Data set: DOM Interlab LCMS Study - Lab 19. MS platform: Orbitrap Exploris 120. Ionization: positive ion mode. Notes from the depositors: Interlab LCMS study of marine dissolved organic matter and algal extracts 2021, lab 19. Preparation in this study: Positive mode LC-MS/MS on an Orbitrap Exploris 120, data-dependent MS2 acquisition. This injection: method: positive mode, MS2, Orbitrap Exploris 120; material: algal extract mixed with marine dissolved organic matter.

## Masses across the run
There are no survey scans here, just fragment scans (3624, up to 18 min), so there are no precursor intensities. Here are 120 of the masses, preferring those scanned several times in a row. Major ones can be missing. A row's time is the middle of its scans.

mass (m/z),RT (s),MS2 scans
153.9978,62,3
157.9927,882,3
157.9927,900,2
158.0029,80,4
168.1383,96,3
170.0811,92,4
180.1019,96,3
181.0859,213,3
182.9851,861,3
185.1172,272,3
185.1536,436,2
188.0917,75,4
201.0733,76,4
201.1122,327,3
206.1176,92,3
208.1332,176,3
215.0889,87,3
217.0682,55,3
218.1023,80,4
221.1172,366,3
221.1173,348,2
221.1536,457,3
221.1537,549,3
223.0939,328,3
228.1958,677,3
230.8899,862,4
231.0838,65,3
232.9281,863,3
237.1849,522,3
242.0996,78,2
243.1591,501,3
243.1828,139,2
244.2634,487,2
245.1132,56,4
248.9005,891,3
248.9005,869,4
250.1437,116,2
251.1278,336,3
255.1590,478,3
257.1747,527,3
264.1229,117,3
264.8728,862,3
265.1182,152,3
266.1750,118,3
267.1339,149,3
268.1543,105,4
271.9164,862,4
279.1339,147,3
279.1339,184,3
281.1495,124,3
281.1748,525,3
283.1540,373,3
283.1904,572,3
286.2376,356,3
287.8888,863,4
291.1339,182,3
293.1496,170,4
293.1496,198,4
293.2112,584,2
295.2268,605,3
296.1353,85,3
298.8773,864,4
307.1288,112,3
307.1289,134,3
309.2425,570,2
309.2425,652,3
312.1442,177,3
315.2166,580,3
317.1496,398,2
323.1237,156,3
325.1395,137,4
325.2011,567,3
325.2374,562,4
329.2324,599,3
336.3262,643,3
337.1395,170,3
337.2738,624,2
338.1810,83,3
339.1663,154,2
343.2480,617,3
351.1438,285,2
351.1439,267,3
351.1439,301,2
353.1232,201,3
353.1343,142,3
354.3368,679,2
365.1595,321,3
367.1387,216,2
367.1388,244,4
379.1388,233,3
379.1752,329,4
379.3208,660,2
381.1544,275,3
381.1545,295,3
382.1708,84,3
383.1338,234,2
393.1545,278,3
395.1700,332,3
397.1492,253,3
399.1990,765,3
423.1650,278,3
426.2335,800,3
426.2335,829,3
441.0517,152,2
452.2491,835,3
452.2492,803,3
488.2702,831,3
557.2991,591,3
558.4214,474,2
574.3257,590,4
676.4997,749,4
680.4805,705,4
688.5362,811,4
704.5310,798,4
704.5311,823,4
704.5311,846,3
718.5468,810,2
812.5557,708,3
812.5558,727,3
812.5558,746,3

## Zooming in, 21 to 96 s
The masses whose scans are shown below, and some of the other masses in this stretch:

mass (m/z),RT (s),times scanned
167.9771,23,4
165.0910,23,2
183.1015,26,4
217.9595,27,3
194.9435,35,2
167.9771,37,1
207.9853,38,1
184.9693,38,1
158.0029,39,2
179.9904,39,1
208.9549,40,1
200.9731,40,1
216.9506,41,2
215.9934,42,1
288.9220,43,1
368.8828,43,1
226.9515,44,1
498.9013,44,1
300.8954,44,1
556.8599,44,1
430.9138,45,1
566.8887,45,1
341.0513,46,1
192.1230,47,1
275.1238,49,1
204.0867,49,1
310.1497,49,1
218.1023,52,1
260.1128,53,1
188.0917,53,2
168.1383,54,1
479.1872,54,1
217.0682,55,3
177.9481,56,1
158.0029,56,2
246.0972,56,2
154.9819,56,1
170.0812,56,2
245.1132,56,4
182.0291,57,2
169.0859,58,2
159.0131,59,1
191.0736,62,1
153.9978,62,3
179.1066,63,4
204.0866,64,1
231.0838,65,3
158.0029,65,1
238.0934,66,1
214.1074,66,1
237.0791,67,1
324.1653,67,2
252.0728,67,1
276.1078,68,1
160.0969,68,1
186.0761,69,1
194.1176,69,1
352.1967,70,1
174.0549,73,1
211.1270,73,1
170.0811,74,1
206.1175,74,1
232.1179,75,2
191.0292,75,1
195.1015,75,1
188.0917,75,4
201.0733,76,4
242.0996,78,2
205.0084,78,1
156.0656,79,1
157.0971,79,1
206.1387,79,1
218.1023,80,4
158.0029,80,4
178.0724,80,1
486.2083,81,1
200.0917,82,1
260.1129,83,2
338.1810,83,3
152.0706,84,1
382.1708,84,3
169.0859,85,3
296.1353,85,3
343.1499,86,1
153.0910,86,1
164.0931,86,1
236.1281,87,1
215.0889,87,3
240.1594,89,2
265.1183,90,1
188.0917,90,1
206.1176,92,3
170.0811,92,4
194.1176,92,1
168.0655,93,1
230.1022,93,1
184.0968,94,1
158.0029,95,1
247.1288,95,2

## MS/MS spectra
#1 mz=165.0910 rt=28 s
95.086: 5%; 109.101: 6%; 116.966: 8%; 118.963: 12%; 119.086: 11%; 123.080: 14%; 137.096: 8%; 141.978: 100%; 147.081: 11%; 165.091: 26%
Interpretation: Ion formula C10H13O2+; adduct and structure open. Much of the strong signal is not assigned to this ion.

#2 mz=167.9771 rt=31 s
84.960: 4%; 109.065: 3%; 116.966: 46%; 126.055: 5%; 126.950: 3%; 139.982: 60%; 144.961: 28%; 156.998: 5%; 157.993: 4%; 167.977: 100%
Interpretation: Losses from the precursor: CO to 139.982. No confident formula. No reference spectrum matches.

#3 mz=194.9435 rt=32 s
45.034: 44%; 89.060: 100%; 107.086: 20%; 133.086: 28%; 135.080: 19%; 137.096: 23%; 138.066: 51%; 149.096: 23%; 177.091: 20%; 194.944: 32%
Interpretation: No confident formula. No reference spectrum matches.

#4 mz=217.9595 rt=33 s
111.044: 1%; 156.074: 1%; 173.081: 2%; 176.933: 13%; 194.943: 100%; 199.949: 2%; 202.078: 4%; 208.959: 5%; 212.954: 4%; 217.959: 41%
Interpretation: Likely salt cluster ion: C4H7NO3NaK2+.

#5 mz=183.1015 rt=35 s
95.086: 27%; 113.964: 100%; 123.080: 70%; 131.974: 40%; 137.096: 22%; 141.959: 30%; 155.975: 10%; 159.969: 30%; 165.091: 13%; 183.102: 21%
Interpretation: Ion formula C10H15O3+; adduct and structure open. Another ion of the same compound would help confirm this. Much of the strong signal is not assigned to this ion.

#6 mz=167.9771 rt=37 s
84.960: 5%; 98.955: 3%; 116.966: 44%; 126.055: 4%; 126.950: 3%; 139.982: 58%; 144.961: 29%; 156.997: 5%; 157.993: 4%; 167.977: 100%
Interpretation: Losses from the precursor: CO to 139.982. No confident formula. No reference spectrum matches.

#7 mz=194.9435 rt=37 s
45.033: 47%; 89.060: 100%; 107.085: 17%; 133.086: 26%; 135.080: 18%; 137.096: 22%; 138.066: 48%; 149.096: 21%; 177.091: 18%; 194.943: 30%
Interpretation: No confident formula. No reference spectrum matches.

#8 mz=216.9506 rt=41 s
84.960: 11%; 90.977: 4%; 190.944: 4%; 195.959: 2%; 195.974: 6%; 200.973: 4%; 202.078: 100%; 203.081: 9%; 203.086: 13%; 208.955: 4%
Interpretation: Reads as inorganic or metal-containing ion. This scan alone may not settle the call.

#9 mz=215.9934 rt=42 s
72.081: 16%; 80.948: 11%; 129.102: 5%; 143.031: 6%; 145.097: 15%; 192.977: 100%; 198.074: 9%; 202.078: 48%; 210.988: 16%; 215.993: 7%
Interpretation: No confident formula. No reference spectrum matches.

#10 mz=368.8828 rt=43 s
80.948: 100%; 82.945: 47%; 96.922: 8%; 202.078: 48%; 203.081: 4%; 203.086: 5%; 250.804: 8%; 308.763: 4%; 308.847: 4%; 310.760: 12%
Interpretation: Reads as inorganic or metal-containing ion.

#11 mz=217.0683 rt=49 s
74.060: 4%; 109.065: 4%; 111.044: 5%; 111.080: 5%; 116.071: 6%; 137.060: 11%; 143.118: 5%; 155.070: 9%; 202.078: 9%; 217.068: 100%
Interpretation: Small ions: 74.060 C3H8NO+. No confident formula. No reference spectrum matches.

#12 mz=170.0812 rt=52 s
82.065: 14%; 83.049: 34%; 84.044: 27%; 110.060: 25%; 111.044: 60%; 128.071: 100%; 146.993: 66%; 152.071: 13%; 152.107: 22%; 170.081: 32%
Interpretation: Ion formula C8H12NO3+; adduct and structure open.
Peaks:
  82.065 = C5H8N+ (C3H4O3 lost)
  83.049 = C5H7O+ (C3H5NO2 lost)
  84.044 = C4H6NO+ (C4H6O2 lost)
  110.060 = C6H8NO+ (C2H4O2 lost)
  111.044 = C6H7O2+ (C2H5NO lost)
  128.071 = C6H10NO2+ (C2H2O lost)
  152.071 = C8H10NO2+ (H2O lost)
  170.081 = C8H12NO3+ (precursor)

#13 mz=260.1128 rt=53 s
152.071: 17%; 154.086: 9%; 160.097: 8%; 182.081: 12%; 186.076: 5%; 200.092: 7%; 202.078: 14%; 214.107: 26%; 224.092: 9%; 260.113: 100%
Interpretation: C11H18NO6+; most likely C11H17NO6 as [M+H]+. No structure assigned. Likely class: Carboxylic acids and derivatives.
Peaks:
  152.071 = C8H10NO2+
  154.086 = C8H12NO2+
  160.097 = C7H14NO3+
  182.081 = C9H12NO3+ (C2H6O3 lost)
  186.076 = C8H12NO4+ (C3H6O2 lost)
  200.092 = C9H14NO4+ (C2H4O2 lost)
  214.107 = C10H16NO4+ (CH2O2 lost)
  224.092 = C11H14NO4+ (2 H2O lost)
  260.113 = C11H18NO6+ (precursor)

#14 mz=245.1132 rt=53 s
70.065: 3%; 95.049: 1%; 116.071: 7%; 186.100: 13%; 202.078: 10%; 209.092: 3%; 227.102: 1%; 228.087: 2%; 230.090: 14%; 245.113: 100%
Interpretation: [M+H]+ of C10H16N2O5, probably palythine, COC1C(=N)CC(O)(CO)CC1=NCC(=O)O. Likely class: Carboxylic acids and derivatives.
Peaks:
  70.065 = C4H8N+
  95.049 = C6H7O+
  116.071 = C5H10NO2+
  209.092 = C10H13N2O3+ (2 H2O lost)
  227.102 = C10H15N2O4+ (H2O lost)
  228.087 = C10H14NO5+ (NH3 lost)
  230.090 = C9H14N2O5+•
  245.113 = C10H17N2O5+ (precursor)
Structure candidates for C10H16N2O5 [M+H]+, most likely first:
  palythine, COC1C(=N)CC(O)(CO)CC1=NCC(=O)O: 0.80
  not listed: 0.20

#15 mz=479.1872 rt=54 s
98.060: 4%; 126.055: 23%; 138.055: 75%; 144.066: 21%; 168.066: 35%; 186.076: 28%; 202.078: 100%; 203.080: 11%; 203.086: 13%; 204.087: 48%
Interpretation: [M+H-H2O]+ of C19H32N2O13; probably (NAG)(NAM)-None, CC(=O)NC1C(OC2C(CO)OC(O)C(NC(C)=O)C2OC(C)C(=O)O)OC(CO)C(O)C1O or a near isomer. Likely class: Organooxygen compounds.
Peaks:
  126.055 = C6H8NO2+
  138.055 = C7H8NO2+
  144.066 = C6H10NO3+
  168.066 = C8H10NO3+
  186.076 = C8H12NO4+
  203.086 = C16H11+
  204.087 = C8H14NO5+
Structure candidates, most likely first:
  (NAG)(NAM)-None, CC(=O)NC1C(OC2C(CO)OC(O)C(NC(C)=O)C2OC(C)C(=O)O)OC(CO)C(O)C1O as [M+H-H2O]+: 0.23
  (NAG)(anNAM)-None, CC(=O)NC1C(OC2C3COC(O3)C(NC(C)=O)C2OC(C)C(=O)O)OC(CO)C(O)C1O as [M+H]+: 0.07
  beta-MurNAc-(1->4)-GlcpNAc, CC(=O)NC1C(O)OC(CO)C(OC2OC(CO)C(O)C(OC(C)C(=O)O)C2NC(C)=O)C1O as [M+H-H2O]+: 0.07
  CC(=O)NC1C(OC(=O)C(C)OC2C(O)C(CO)OC(O)C2NC(C)=O)OC(CO)C(O)C1O as [M+H-H2O]+: 0.03
  not listed: 0.60

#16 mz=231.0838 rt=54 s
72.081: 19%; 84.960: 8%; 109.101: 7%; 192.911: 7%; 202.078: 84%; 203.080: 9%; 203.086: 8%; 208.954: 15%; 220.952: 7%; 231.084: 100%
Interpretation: Tentative composition C8H16NaO6+. This scan alone may not settle the call.

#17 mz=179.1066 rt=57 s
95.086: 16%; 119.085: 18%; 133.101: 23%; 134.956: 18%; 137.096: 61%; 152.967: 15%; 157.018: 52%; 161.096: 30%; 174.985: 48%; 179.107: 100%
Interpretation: Ion formula C11H15O2+; adduct and structure open.
Peaks:
  95.086 = C7H11+ (C4H4O2 lost)
  119.085 = C9H11+ (C2H4O2 lost)
  133.101 = C10H13+ (CH2O2 lost)
  161.096 = C11H13O+ (H2O lost)
  179.107 = C11H15O2+ (precursor)

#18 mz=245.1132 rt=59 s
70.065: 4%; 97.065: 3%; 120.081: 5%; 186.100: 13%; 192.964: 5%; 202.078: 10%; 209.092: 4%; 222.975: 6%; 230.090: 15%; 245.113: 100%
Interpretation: Tentatively palythine, COC1C(=N)CC(O)(CO)CC1=NCC(=O)O (C10H16N2O5, [M+H]+).
Peaks:
  70.065 = C4H8N+
  97.065 = C6H9O+
  120.081 = C8H10N+
  209.092 = C10H13N2O3+ (2 H2O lost)
  230.090 = C9H14N2O5+•
  245.113 = C10H17N2O5+ (precursor)
Structure candidates for C10H16N2O5 [M+H]+, most likely first:
  palythine, COC1C(=N)CC(O)(CO)CC1=NCC(=O)O: 0.64
  not listed: 0.36

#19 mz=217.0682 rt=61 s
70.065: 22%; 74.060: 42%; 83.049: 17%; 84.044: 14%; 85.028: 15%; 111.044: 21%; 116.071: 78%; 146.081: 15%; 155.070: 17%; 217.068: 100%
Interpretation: Small ions: 84.044 C4H6NO+, 74.060 C3H8NO+, 70.065 C4H8N+. No confident formula. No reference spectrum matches.

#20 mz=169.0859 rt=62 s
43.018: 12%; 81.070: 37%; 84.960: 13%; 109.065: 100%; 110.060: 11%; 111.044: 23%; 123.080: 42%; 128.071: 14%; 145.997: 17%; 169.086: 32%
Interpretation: C9H13O3+; most likely C9H12O3 as [M+H]+. No structure assigned.
Peaks:
  43.018 = C2H3O+
  81.070 = C6H9+ (C3H4O3 lost)
  109.065 = C7H9O+ (C2H4O2 lost)
  111.044 = C6H7O2+ (C3H6O lost)
  169.086 = C9H13O3+ (precursor)

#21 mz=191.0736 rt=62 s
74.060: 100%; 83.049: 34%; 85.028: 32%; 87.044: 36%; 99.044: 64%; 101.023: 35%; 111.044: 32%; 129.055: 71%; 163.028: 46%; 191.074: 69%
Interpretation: Small ions: 129.055 C6H9O3+, 101.023 C4H5O3+, 99.044 C5H7O2+, 87.044 C4H7O2+, 85.028 C4H5O2+, 83.049 C5H7O+. No confident formula. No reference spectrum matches.

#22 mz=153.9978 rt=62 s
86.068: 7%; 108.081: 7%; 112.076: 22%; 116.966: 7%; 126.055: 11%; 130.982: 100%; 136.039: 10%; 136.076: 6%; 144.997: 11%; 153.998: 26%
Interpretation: Reads as inorganic or metal-containing ion. This scan alone may not settle the call.

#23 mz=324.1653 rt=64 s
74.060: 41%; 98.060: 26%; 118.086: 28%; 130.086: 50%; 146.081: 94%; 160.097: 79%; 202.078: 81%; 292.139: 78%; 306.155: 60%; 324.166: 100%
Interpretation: Losses from the precursor: H2O to 306.155, CH4O to 292.139. Small ions: 160.097 C7H14NO3+, 146.081 C6H12NO3+, 130.086 C6H12NO2+, 118.086 C5H12NO2+, 98.060 C5H8NO+, 74.060 C3H8NO+. No confident formula. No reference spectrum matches.

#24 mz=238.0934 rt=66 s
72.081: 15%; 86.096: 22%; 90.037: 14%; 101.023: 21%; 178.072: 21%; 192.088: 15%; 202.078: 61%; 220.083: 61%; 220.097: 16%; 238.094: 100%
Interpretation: Tentative composition C9H12N5O3+.

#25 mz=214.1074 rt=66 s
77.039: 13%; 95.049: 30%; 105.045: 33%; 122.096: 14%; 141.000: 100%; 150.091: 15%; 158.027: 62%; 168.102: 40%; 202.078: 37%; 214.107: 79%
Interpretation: Ion formula C10H16NO4+; adduct and structure open.

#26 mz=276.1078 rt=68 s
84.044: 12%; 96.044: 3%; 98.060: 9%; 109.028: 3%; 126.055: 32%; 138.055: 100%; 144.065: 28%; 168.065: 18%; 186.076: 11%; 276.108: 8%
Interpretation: [M+H-H2O]+ of C11H19NO8; probably N-Acetylmuramic Acid, CC(=O)NC1C(O)OC(CO)C(O)C1OC(C)C(=O)O or a near isomer. Likely class: Organooxygen compounds.
Peaks:
  84.044 = C4H6NO+
  98.060 = C5H8NO+
  126.055 = C6H8NO2+
  138.055 = C7H8NO2+
  144.065 = C6H10NO3+
  168.065 = C8H10NO3+
  186.076 = C8H12NO4+ (C3H6O3 lost)
  276.108 = C11H18NO7+ (precursor)
Structure candidates, most likely first:
  N-Acetylmuramic Acid, CC(=O)NC1C(O)OC(CO)C(O)C1OC(C)C(=O)O as [M+H-H2O]+: 0.38
  CC(O)=NC1C2OCC(O2)C(O)C1OC(C)C(=O)O as [M+H]+: 0.13
  not listed: 0.49

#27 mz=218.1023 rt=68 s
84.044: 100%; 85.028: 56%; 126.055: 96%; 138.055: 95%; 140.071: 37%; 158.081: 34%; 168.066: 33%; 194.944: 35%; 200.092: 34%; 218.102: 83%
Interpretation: Losses from the precursor: H2O to 200.092, C2H4O2 to 158.081. Small ions: 158.081 C7H12NO3+, 140.071 C7H10NO2+, 126.055 C6H8NO2+, 85.028 C4H5O2+, 84.044 C4H6NO+. No confident formula. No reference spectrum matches.

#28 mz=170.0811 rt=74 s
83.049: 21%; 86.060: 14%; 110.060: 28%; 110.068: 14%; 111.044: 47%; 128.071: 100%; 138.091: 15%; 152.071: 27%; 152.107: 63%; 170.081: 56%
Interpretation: Ion formula C8H12NO3+; adduct and structure open.
Peaks:
  83.049 = C5H7O+ (C3H5NO2 lost)
  86.060 = C4H8NO+ (C4H4O2 lost)
  110.060 = C6H8NO+ (C2H4O2 lost)
  111.044 = C6H7O2+ (C2H5NO lost)
  128.071 = C6H10NO2+ (C2H2O lost)
  152.071 = C8H10NO2+ (H2O lost)
  170.081 = C8H12NO3+ (precursor)

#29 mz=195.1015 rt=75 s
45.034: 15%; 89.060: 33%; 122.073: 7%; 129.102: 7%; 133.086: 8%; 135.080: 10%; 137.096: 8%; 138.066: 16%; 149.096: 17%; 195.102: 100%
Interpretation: Losses from the precursor: CH2O2 to 149.096, C2H4O2 to 135.080. Small ions: 149.096 C10H13O+, 138.066 C6H8N3O+, 135.080 C9H11O+, 129.102 C6H13N2O+, 89.060 C4H9O2+, 45.034 C2H5O+. No confident formula. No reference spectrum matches.

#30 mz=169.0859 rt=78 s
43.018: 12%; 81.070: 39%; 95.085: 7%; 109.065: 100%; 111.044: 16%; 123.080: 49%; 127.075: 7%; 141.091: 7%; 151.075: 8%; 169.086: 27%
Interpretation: C9H13O3+; most likely C9H12O3 as [M+H]+. No structure assigned.
Peaks:
  43.018 = C2H3O+
  81.070 = C6H9+ (C3H4O3 lost)
  95.085 = C7H11+ (C2H2O3 lost)
  109.065 = C7H9O+ (C2H4O2 lost)
  111.044 = C6H7O2+ (C3H6O lost)
  127.075 = C7H11O2+ (C2H2O lost)
  141.091 = C8H13O2+ (CO lost)
  151.075 = C9H11O2+ (H2O lost)
  169.086 = C9H13O3+ (precursor)
Structure candidates for C9H12O3 [M+H]+, most likely first:
  3-methyl-2-(3-oxobutyl)-2H-furan-5-one, CC(=O)CCC1OC(=O)C=C1C: 0.27
  3,5-dimethyl-5-(2-oxopropyl)furan-2-one, CC(=O)CC1(C)C=C(C)C(=O)O1: 0.14
  CC(=O)CCC1=C(C)COC1=O (in silico): 0.05
  not listed: 0.54

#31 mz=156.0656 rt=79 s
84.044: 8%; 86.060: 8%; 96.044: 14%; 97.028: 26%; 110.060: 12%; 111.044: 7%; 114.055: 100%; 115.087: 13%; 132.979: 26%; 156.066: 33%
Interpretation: Ion formula C7H10NO3+; adduct and structure open.
Peaks:
  84.044 = C4H6NO+ (C3H4O2 lost)
  86.060 = C4H8NO+ (C3H2O2 lost)
  96.044 = C5H6NO+ (C2H4O2 lost)
  97.028 = C5H5O2+ (C2H5NO lost)
  110.060 = C6H8NO+ (CH2O2 lost)
  111.044 = C6H7O2+ (CH3NO lost)
  114.055 = C5H8NO2+ (C2H2O lost)
  156.066 = C7H10NO3+ (precursor)

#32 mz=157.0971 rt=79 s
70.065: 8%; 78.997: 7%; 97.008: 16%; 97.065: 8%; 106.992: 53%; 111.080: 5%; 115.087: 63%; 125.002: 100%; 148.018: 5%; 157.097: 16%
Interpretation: C7H13N2O2+; most likely C7H12N2O2 as [M+H]+. No structure assigned. Much of the strong signal is not assigned to this ion.

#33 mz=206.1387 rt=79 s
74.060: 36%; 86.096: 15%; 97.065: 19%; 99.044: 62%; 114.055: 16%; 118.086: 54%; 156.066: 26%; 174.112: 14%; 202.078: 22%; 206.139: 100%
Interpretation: Ion formula C9H20NO4+; adduct and structure open.
Peaks:
  74.060 = C3H8NO+
  86.096 = C5H12N+
  97.065 = C6H9O+
  99.044 = C5H7O2+
  118.086 = C5H12NO2+ (C4H8O2 lost)
  174.112 = C8H16NO3+ (CH4O lost)
  206.139 = C9H20NO4+ (precursor)

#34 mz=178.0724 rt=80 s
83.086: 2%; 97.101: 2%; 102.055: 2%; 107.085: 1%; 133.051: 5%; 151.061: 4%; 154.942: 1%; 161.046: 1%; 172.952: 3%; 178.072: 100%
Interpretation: C7H8N5O+; most likely C7H7N5O as [M+H]+. No structure assigned.

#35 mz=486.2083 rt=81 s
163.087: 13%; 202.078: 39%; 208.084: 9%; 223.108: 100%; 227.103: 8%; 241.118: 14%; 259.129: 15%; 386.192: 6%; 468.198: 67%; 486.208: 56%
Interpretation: Tentative composition C21H32N3O10+.
Peaks:
  163.087 = C9H11N2O+
  223.108 = C11H15N2O3+
  227.103 = C10H15N2O4+
  241.118 = C11H17N2O4+
  259.129 = C11H19N2O5+
  386.192 = C17H28N3O7+
  468.198 = C21H30N3O9+ (H2O lost)
  486.208 = C21H32N3O10+ (precursor)

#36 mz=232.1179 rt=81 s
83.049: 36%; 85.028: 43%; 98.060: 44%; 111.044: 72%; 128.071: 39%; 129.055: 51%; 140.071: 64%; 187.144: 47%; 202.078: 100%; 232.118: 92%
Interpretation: Tentative composition C10H18NO5+.
Peaks:
  83.049 = C5H7O+
  85.028 = C4H5O2+
  98.060 = C5H8NO+
  111.044 = C6H7O2+
  128.071 = C6H10NO2+
  129.055 = C6H9O3+
  140.071 = C7H10NO2+ (C3H8O3 lost)
  232.118 = C10H18NO5+ (precursor)

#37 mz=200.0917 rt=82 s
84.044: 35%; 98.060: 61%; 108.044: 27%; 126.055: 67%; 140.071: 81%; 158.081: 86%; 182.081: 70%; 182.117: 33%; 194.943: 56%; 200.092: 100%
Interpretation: Ion formula C9H14NO4+; adduct and structure open. May be an in-source fragment.
Peaks:
  84.044 = C4H6NO+
  98.060 = C5H8NO+
  108.044 = C6H6NO+ (C3H8O3 lost)
  126.055 = C6H8NO2+ (C3H6O2 lost)
  140.071 = C7H10NO2+ (C2H4O2 lost)
  158.081 = C7H12NO3+ (C2H2O lost)
  182.081 = C9H12NO3+ (H2O lost)
  200.092 = C9H14NO4+ (precursor)

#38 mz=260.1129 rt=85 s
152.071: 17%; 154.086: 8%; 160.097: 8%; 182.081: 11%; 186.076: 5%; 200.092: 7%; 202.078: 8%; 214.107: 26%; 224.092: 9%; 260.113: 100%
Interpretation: C11H18NO6+; most likely C11H17NO6 as [M+H]+. No structure assigned.
Peaks:
  152.071 = C8H10NO2+
  154.086 = C8H12NO2+
  160.097 = C7H14NO3+
  182.081 = C9H12NO3+ (C2H6O3 lost)
  186.076 = C8H12NO4+ (C3H6O2 lost)
  200.092 = C9H14NO4+ (C2H4O2 lost)
  214.107 = C10H16NO4+ (CH2O2 lost)
  224.092 = C11H14NO4+ (2 H2O lost)
  260.113 = C11H18NO6+ (precursor)

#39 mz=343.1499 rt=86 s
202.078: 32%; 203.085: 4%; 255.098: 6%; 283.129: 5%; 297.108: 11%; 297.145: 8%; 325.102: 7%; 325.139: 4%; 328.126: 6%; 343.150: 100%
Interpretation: Losses from the precursor: H2O to 325.139, CH2O2 to 297.145, C2H6O to 297.108, C2H4O2 to 283.129. No confident formula. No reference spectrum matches.

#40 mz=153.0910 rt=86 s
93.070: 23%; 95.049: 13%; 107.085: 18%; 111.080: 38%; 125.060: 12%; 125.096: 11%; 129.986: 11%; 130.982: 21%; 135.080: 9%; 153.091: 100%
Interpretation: Ion formula C9H13O2+; adduct and structure open.
Peaks:
  93.070 = C7H9+ (C2H4O2 lost)
  95.049 = C6H7O+ (C3H6O lost)
  107.085 = C8H11+ (CH2O2 lost)
  111.080 = C7H11O+ (C2H2O lost)
  125.060 = C7H9O2+ (C2H4 lost)
  125.096 = C8H13O+ (CO lost)
  135.080 = C9H11O+ (H2O lost)
  153.091 = C9H13O2+ (precursor)

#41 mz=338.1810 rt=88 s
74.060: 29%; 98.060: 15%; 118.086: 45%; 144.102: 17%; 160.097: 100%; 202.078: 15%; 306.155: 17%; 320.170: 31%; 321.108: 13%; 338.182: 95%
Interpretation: Ion formula C14H28NO8+; adduct and structure open.
Peaks:
  74.060 = C3H8NO+
  98.060 = C5H8NO+
  118.086 = C5H12NO2+
  144.102 = C7H14NO2+
  160.097 = C7H14NO3+
  306.155 = C13H24NO7+ (CH4O lost)
  320.170 = C14H26NO7+ (H2O lost)
  338.182 = C14H28NO8+ (precursor)

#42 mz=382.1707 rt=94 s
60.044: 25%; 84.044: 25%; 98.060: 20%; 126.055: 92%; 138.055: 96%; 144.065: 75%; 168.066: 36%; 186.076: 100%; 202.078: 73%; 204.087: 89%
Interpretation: C15H28NO10+; most likely C15H27NO10 as [M+H]+. No structure assigned. Likely class: Organooxygen compounds.
Peaks:
  60.044 = C2H6NO+
  84.044 = C4H6NO+
  98.060 = C5H8NO+
  126.055 = C6H8NO2+
  138.055 = C7H8NO2+
  144.065 = C6H10NO3+
  168.066 = C8H10NO3+
  186.076 = C8H12NO4+
  204.087 = C8H14NO5+

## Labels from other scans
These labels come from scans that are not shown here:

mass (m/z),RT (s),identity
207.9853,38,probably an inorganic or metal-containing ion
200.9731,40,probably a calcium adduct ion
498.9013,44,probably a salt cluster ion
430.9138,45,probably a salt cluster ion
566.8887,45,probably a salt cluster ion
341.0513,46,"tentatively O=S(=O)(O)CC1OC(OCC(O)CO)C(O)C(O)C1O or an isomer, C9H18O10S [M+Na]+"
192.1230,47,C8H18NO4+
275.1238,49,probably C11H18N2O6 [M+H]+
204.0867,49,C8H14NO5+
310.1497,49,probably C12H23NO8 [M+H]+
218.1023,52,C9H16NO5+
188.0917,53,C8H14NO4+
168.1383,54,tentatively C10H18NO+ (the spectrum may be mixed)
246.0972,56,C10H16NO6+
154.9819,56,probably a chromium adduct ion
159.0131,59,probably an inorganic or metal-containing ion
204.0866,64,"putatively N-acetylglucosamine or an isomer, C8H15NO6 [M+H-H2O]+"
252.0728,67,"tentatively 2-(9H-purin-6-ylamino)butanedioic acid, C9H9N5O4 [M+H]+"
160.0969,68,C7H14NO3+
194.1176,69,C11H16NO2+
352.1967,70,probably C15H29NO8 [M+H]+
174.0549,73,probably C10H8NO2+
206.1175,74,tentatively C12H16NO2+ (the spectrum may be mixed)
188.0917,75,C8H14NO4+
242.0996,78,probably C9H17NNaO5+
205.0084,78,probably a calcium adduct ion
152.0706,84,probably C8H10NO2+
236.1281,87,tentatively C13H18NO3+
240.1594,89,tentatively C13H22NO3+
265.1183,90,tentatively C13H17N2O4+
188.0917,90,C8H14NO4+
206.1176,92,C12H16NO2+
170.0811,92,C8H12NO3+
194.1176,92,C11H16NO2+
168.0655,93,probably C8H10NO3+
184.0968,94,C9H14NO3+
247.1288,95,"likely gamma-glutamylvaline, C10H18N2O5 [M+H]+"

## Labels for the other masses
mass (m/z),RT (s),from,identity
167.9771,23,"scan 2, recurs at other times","no label (perhaps background, or a peak's tail)"
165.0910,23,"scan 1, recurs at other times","probably C10H13O2+ (the spectrum may be mixed) (perhaps background, or a peak's tail)"
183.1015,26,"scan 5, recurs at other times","probably C10H15O3+ (the spectrum may be mixed) (perhaps background, or a peak's tail)"
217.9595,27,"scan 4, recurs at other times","probably a salt cluster ion (perhaps background, or a peak's tail)"
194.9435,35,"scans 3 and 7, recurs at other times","no label (perhaps background, or a peak's tail)"
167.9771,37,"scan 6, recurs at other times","no label (perhaps background, or a peak's tail)"
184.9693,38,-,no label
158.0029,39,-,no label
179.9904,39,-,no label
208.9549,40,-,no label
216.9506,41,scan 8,probably an inorganic or metal-containing ion
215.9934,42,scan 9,no label
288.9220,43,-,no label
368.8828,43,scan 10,probably an inorganic or metal-containing ion
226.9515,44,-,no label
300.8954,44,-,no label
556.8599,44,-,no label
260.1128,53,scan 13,probably C11H17NO6 [M+H]+
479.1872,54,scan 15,"likely (NAG)(NAM)-None or an isomer, C19H32N2O13 [M+H-H2O]+"
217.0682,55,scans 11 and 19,no label
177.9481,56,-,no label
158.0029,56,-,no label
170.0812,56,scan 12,C8H12NO3+
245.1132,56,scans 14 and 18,"likely palythine, C10H16N2O5 [M+H]+"
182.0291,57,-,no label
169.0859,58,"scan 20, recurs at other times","probably C9H12O3 [M+H]+ (perhaps background, or a peak's tail)"
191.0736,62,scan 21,no label
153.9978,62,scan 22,probably an inorganic or metal-containing ion
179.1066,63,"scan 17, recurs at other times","C11H15O2+ (perhaps background, or a peak's tail)"
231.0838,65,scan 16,tentatively C8H16NaO6+
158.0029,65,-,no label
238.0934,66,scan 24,tentatively C9H12N5O3+
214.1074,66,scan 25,probably C10H16NO4+
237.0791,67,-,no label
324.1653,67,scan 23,no label
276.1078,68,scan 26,"likely N-Acetylmuramic Acid or an isomer, C11H19NO8 [M+H-H2O]+"
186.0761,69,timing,probably [M+H-2H2O]+ of the molecule that gives 204.0866 (putatively N-acetylglucosamine or an isomer)
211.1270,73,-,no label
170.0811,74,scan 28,C8H12NO3+
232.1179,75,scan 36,tentatively C10H18NO5+
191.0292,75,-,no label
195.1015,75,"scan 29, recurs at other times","no label (perhaps background, or a peak's tail)"
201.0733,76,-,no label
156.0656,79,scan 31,C7H10NO3+
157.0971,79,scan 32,probably C7H12N2O2 [M+H]+ (the spectrum may be mixed)
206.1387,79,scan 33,C9H20NO4+
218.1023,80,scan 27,no label
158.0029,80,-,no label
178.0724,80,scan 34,probably C7H7N5O [M+H]+
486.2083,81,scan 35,tentatively C21H32N3O10+
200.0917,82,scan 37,C9H14NO4+
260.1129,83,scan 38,probably C11H17NO6 [M+H]+
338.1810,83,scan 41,C14H28NO8+
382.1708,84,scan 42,probably C15H27NO10 [M+H]+
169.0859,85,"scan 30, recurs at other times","probably C9H12O3 [M+H]+ (perhaps background, or a peak's tail)"
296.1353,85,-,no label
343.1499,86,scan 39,no label
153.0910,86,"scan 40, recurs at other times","C9H13O2+ (perhaps background, or a peak's tail)"
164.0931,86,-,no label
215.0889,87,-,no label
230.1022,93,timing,probably [M+H-NH3]+ of the molecule that gives 247.1288 (likely gamma-glutamylvaline)
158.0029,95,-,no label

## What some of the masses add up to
- At 64 s, 2 masses probably come from one molecule, putatively N-acetylglucosamine or an isomer (C8H15NO6): 204.0866 [M+H-H2O]+ and 186.0761 [M+H-2H2O]+.
- At 95 s, 2 masses probably come from one molecule, likely gamma-glutamylvaline (C10H18N2O5): 247.1288 [M+H]+ and 230.1022 [M+H-NH3]+.